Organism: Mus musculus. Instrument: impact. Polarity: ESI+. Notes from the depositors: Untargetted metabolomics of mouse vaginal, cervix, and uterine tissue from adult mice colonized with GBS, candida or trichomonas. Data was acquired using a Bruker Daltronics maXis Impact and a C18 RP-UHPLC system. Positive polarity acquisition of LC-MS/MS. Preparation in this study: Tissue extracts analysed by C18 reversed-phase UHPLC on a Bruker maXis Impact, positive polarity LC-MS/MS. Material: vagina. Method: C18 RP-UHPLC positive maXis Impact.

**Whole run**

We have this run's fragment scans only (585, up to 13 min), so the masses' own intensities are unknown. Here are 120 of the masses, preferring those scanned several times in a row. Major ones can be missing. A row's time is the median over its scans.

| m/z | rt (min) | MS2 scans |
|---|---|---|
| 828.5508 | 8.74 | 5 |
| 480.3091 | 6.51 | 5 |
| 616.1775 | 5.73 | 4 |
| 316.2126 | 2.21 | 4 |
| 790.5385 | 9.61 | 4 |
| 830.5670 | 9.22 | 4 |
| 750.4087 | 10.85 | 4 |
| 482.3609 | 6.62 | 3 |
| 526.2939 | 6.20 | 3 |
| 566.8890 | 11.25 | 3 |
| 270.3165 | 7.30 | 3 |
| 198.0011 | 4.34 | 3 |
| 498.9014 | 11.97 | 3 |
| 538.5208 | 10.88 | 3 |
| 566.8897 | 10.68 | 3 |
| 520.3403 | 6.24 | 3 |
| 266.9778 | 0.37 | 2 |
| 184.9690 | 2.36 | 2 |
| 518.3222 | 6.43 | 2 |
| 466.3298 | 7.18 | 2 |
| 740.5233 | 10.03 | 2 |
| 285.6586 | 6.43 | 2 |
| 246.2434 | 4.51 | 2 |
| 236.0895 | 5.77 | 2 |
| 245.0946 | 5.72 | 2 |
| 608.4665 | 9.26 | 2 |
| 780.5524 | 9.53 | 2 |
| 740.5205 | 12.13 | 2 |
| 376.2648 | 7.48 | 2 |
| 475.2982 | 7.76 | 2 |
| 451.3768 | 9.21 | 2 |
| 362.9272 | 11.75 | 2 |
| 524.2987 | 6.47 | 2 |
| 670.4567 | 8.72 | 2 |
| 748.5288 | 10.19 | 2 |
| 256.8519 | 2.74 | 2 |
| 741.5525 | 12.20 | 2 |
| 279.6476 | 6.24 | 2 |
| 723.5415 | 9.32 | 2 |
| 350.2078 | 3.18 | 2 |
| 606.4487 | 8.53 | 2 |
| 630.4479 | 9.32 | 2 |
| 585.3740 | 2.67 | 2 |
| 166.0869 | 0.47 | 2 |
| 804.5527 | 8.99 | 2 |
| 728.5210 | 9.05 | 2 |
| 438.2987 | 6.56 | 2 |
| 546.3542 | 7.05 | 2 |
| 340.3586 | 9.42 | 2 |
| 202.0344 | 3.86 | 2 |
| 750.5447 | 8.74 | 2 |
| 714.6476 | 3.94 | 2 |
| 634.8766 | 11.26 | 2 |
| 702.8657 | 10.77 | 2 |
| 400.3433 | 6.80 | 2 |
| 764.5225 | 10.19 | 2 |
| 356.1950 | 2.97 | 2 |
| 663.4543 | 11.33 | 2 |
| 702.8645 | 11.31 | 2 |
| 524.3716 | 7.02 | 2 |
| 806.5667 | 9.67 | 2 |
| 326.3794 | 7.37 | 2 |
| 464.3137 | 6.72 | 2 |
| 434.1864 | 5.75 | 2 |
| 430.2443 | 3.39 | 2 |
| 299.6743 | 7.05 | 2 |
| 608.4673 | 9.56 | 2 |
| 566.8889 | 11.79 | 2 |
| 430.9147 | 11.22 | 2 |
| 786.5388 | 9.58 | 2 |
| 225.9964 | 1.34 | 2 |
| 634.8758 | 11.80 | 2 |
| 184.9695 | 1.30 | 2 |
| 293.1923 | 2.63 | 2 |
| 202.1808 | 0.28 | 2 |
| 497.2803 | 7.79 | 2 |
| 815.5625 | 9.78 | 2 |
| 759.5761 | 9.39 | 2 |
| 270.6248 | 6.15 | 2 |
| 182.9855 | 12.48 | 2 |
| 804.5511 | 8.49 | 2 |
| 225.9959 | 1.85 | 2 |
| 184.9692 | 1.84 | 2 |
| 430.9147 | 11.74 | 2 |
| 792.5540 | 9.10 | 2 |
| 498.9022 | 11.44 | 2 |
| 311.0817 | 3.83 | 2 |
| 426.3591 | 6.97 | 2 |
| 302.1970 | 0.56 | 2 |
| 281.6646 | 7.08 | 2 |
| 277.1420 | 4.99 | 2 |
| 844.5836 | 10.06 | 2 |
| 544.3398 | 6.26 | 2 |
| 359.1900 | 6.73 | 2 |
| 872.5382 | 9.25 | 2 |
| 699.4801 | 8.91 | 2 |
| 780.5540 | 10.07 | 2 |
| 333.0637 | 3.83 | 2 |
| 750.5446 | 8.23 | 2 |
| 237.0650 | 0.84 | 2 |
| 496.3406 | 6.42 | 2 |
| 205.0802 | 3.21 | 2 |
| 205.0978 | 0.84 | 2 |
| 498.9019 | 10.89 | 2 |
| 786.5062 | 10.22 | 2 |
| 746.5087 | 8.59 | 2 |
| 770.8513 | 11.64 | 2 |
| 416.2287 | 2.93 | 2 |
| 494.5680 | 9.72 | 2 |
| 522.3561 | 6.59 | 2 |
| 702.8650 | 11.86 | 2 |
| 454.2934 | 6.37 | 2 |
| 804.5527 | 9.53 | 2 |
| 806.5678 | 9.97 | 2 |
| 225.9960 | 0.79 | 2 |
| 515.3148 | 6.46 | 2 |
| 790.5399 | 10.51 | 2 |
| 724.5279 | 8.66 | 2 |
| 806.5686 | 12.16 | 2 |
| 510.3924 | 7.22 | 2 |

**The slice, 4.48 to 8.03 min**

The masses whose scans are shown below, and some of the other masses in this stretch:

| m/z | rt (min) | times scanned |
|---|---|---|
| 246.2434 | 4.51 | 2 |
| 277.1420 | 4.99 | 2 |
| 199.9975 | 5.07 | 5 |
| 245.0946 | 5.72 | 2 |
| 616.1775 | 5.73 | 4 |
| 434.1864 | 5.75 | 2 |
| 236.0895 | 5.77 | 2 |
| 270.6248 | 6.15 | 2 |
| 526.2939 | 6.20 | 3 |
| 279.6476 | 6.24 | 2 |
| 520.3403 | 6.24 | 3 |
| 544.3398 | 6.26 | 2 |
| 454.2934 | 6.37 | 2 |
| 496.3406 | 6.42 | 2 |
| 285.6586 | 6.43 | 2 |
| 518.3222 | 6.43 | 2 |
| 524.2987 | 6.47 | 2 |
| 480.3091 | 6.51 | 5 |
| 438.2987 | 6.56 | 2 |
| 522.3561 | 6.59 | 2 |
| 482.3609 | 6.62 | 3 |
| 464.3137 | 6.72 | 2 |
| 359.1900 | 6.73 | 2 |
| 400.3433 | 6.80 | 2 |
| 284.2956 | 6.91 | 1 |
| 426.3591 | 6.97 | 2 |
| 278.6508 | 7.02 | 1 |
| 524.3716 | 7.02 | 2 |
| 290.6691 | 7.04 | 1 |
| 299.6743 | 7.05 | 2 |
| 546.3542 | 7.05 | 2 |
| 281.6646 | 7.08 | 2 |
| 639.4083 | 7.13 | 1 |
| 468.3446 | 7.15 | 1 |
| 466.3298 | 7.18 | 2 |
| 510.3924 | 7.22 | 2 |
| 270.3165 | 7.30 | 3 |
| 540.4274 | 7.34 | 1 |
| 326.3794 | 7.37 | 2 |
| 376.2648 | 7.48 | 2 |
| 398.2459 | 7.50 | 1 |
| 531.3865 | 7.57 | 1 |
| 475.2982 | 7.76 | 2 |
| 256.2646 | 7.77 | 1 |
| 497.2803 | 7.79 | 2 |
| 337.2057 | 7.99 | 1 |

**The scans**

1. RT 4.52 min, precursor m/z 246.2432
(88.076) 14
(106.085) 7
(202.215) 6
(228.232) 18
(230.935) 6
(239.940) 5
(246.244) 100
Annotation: Composition C14H32NO2+; not identified further. This scan alone may not settle the call. (p = 0.98)

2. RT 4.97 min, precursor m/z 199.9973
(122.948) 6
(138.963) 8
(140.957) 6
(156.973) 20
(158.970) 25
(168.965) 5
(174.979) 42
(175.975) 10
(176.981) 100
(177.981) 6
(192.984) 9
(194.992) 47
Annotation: Likely inorganic or metal-containing ion. (p = 0.80)

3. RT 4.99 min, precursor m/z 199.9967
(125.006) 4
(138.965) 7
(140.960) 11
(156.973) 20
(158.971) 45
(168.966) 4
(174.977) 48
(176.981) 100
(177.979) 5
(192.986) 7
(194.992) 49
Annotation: Likely inorganic or metal-containing ion. (p = 0.80)

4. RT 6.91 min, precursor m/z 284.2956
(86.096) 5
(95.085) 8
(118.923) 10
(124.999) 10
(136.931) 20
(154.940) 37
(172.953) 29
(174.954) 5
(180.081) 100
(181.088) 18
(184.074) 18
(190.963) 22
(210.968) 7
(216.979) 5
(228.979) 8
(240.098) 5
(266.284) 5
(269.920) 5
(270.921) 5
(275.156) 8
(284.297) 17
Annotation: Assigned product ions: 266.284 C18H36N+, 95.085 C7H11+. Tentative composition C18H38NO+. Some main peaks are unassigned, so the spectrum may be mixed.

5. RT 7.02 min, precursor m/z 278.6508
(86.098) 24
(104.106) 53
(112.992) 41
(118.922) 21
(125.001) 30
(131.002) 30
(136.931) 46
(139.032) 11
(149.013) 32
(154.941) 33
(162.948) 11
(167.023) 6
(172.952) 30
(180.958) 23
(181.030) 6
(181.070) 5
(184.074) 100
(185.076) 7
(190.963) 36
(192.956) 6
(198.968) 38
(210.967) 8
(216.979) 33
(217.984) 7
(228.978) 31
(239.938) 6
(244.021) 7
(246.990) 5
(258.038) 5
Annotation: Likely inorganic or metal-containing ion. This scan alone may not settle the call. (p = 0.78)

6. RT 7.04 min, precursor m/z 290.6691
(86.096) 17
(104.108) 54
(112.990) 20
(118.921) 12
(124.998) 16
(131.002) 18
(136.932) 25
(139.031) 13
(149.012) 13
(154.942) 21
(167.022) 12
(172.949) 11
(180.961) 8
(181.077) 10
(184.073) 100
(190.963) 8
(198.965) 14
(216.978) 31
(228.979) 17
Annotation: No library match. No confident formula. By mass alone: 86.096 C5H12N+.

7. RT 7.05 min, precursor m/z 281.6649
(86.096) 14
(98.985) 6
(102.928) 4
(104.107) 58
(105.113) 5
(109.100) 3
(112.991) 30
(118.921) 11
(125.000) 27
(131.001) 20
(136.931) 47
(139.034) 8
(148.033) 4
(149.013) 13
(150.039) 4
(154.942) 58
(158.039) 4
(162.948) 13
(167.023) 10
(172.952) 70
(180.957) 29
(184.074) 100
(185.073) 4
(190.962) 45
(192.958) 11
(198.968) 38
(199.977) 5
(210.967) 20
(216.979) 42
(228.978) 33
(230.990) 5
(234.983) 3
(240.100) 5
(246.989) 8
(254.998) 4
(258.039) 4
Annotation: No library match. No confident formula.

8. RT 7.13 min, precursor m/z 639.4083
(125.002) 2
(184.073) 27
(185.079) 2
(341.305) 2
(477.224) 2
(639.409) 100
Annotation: Tentatively the lipid PC 23:1;O2 (C31H60NO10P, [M+H]+). What was isolated is the M+1 isotope of that ion. (p = 0.65)

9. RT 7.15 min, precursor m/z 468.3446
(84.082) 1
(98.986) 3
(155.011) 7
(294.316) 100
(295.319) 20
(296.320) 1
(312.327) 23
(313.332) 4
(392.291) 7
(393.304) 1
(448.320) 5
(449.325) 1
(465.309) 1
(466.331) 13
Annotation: Assigned ions: 312.327 C20H42NO+, 294.316 C20H40N+. Likely the lipid LPE O-18:0 (C23H50NO6P, [M+H]+). (p = 0.89)

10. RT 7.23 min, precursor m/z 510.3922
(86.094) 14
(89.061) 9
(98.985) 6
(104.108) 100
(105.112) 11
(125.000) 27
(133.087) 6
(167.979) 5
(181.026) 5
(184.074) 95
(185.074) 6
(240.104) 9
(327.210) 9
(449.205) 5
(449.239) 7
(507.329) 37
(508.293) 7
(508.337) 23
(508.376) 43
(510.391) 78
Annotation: Ion C26H57NO6P+, likely [M+H]+ of C26H56NO6P; structure open. (p = 0.94) Class: Glycerophospholipids.

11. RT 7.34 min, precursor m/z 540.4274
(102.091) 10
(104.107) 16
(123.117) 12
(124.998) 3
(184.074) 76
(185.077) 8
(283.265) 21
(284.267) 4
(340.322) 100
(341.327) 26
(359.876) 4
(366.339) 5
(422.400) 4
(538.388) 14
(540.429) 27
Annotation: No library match. No confident formula. By mass alone: 123.117 C9H15+, 104.107 C5H14NO+.

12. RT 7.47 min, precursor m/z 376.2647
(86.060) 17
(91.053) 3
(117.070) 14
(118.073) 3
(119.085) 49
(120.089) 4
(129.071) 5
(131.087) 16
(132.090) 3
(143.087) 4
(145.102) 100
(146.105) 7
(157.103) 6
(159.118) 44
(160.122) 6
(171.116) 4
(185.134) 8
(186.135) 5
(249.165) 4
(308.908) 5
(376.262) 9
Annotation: Assigned ions: 159.118 C12H15+, 145.102 C11H13+, 119.085 C9H11+, 86.060 C4H8NO+. Tentative composition C26H34NO+. (p = 0.58)

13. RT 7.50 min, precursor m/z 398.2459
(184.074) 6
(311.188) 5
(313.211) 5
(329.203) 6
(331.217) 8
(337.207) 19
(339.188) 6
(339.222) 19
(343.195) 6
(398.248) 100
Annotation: Composition C26H33NNaO+; not identified further. This ion alone may not settle the call.

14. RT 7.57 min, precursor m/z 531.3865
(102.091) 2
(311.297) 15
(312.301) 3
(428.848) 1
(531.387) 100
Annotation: Tentative composition C27H56NaO8+. This ion alone may not settle the call.

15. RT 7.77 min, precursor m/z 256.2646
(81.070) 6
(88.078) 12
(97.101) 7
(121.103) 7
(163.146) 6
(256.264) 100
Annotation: Tentative composition C16H34NO+. This scan alone may not settle the call.

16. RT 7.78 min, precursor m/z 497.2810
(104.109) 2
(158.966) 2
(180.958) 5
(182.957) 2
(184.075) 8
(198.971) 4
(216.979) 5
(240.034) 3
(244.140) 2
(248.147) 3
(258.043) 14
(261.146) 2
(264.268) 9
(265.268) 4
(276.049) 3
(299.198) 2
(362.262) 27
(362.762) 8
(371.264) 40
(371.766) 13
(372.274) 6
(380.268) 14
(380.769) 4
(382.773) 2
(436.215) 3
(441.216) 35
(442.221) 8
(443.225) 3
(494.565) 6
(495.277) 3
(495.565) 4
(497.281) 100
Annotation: Tentatively Cc1c(C)c(S(=O)(=O)NC(N)=NCCCC(N)C(=O)OC(C)(C)C)c(C)c2c1OC(C)(C)CC2 (C24H40N4O5S, [M+H]+). This scan alone may not settle the call. (p = 0.52).
Ranked candidates for C24H40N4O5S [M+H]+: 52% Cc1c(C)c(S(=O)(=O)NC(N)=NCCCC(N)C(=O)OC(C)(C)C)c(C)c2c1OC(C)(C)CC2; 48% other

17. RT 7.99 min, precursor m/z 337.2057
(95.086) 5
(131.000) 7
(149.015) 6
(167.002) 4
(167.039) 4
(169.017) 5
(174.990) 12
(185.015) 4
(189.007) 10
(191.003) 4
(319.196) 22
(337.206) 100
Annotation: Tentative composition C19H30ClN2O+. This scan alone may not settle the call.

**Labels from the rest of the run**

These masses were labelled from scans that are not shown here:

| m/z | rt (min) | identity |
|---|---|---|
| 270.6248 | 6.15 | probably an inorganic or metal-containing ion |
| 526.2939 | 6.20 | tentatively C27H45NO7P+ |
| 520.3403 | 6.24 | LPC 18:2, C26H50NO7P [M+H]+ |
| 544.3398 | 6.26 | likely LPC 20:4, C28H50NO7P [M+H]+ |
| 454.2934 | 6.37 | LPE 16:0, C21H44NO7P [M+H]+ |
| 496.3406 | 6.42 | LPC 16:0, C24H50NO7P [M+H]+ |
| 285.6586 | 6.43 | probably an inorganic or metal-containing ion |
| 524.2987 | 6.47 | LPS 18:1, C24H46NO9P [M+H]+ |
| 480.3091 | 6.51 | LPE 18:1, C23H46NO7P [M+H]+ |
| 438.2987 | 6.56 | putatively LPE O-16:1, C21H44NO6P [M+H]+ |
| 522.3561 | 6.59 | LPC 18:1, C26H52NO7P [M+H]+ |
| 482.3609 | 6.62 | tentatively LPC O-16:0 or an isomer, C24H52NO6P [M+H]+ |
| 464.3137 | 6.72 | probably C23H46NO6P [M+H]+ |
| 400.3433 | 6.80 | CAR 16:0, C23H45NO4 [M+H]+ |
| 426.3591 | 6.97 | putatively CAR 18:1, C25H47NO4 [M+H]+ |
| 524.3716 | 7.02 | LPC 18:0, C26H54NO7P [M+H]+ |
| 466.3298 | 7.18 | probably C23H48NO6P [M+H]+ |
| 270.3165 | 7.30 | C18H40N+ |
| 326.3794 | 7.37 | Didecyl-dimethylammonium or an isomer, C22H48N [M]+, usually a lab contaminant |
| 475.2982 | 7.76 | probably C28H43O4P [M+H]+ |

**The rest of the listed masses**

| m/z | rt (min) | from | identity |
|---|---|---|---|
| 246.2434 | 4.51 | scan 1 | probably C14H32NO2+ |
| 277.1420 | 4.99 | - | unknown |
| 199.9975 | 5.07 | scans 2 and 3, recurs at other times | probably an inorganic or metal-containing ion (perhaps background, or a peak's tail) |
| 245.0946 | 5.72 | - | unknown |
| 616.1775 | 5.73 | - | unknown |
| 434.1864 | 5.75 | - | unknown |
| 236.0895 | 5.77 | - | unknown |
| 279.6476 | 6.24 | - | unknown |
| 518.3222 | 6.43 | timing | probably [M+Na]+ of the molecule that gives 496.3406 (LPC 16:0) |
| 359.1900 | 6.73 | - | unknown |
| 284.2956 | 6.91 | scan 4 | tentatively C18H38NO+ (the spectrum may be mixed) |
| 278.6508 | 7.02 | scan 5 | probably an inorganic or metal-containing ion |
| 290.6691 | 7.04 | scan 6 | unknown |
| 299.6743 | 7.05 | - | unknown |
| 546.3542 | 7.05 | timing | probably [M+Na]+ of the molecule that gives 524.3716 (LPC 18:0) |
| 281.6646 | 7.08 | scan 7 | unknown |
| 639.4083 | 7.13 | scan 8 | perhaps an isotope peak of C31H61NO10P+ |
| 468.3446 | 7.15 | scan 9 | likely LPE O-18:0, C23H50NO6P [M+H]+ |
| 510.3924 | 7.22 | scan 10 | probably C26H56NO6P [M+H]+ |
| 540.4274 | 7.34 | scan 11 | unknown |
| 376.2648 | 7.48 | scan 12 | tentatively C26H34NO+ |
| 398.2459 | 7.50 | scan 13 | probably C26H33NNaO+ |
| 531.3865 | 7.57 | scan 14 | tentatively C27H56NaO8+ |
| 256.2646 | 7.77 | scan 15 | tentatively C16H34NO+ |
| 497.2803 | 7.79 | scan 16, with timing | tentatively Cc1c(C)c(S(=O)(=O)NC(N)=NCCCC(N)C(=O)OC(C)(C)C)c(C)c2c1OC(C)(C)CC2, C24H40N4O5S [M+H]+, though it may just be [M+Na]+ of the molecule that gives 475.2982 (C28H43O4P) |
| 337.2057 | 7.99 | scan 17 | tentatively C19H30ClN2O+ |

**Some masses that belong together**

- At 6.42 min, 2 masses probably come from one molecule, LPC 16:0 (C24H50NO7P): 496.3406 [M+H]+ and 518.3222 [M+Na]+.
- At 7.02 min, 2 masses probably come from one molecule, LPC 18:0 (C26H54NO7P): 524.3716 [M+H]+ and 546.3542 [M+Na]+.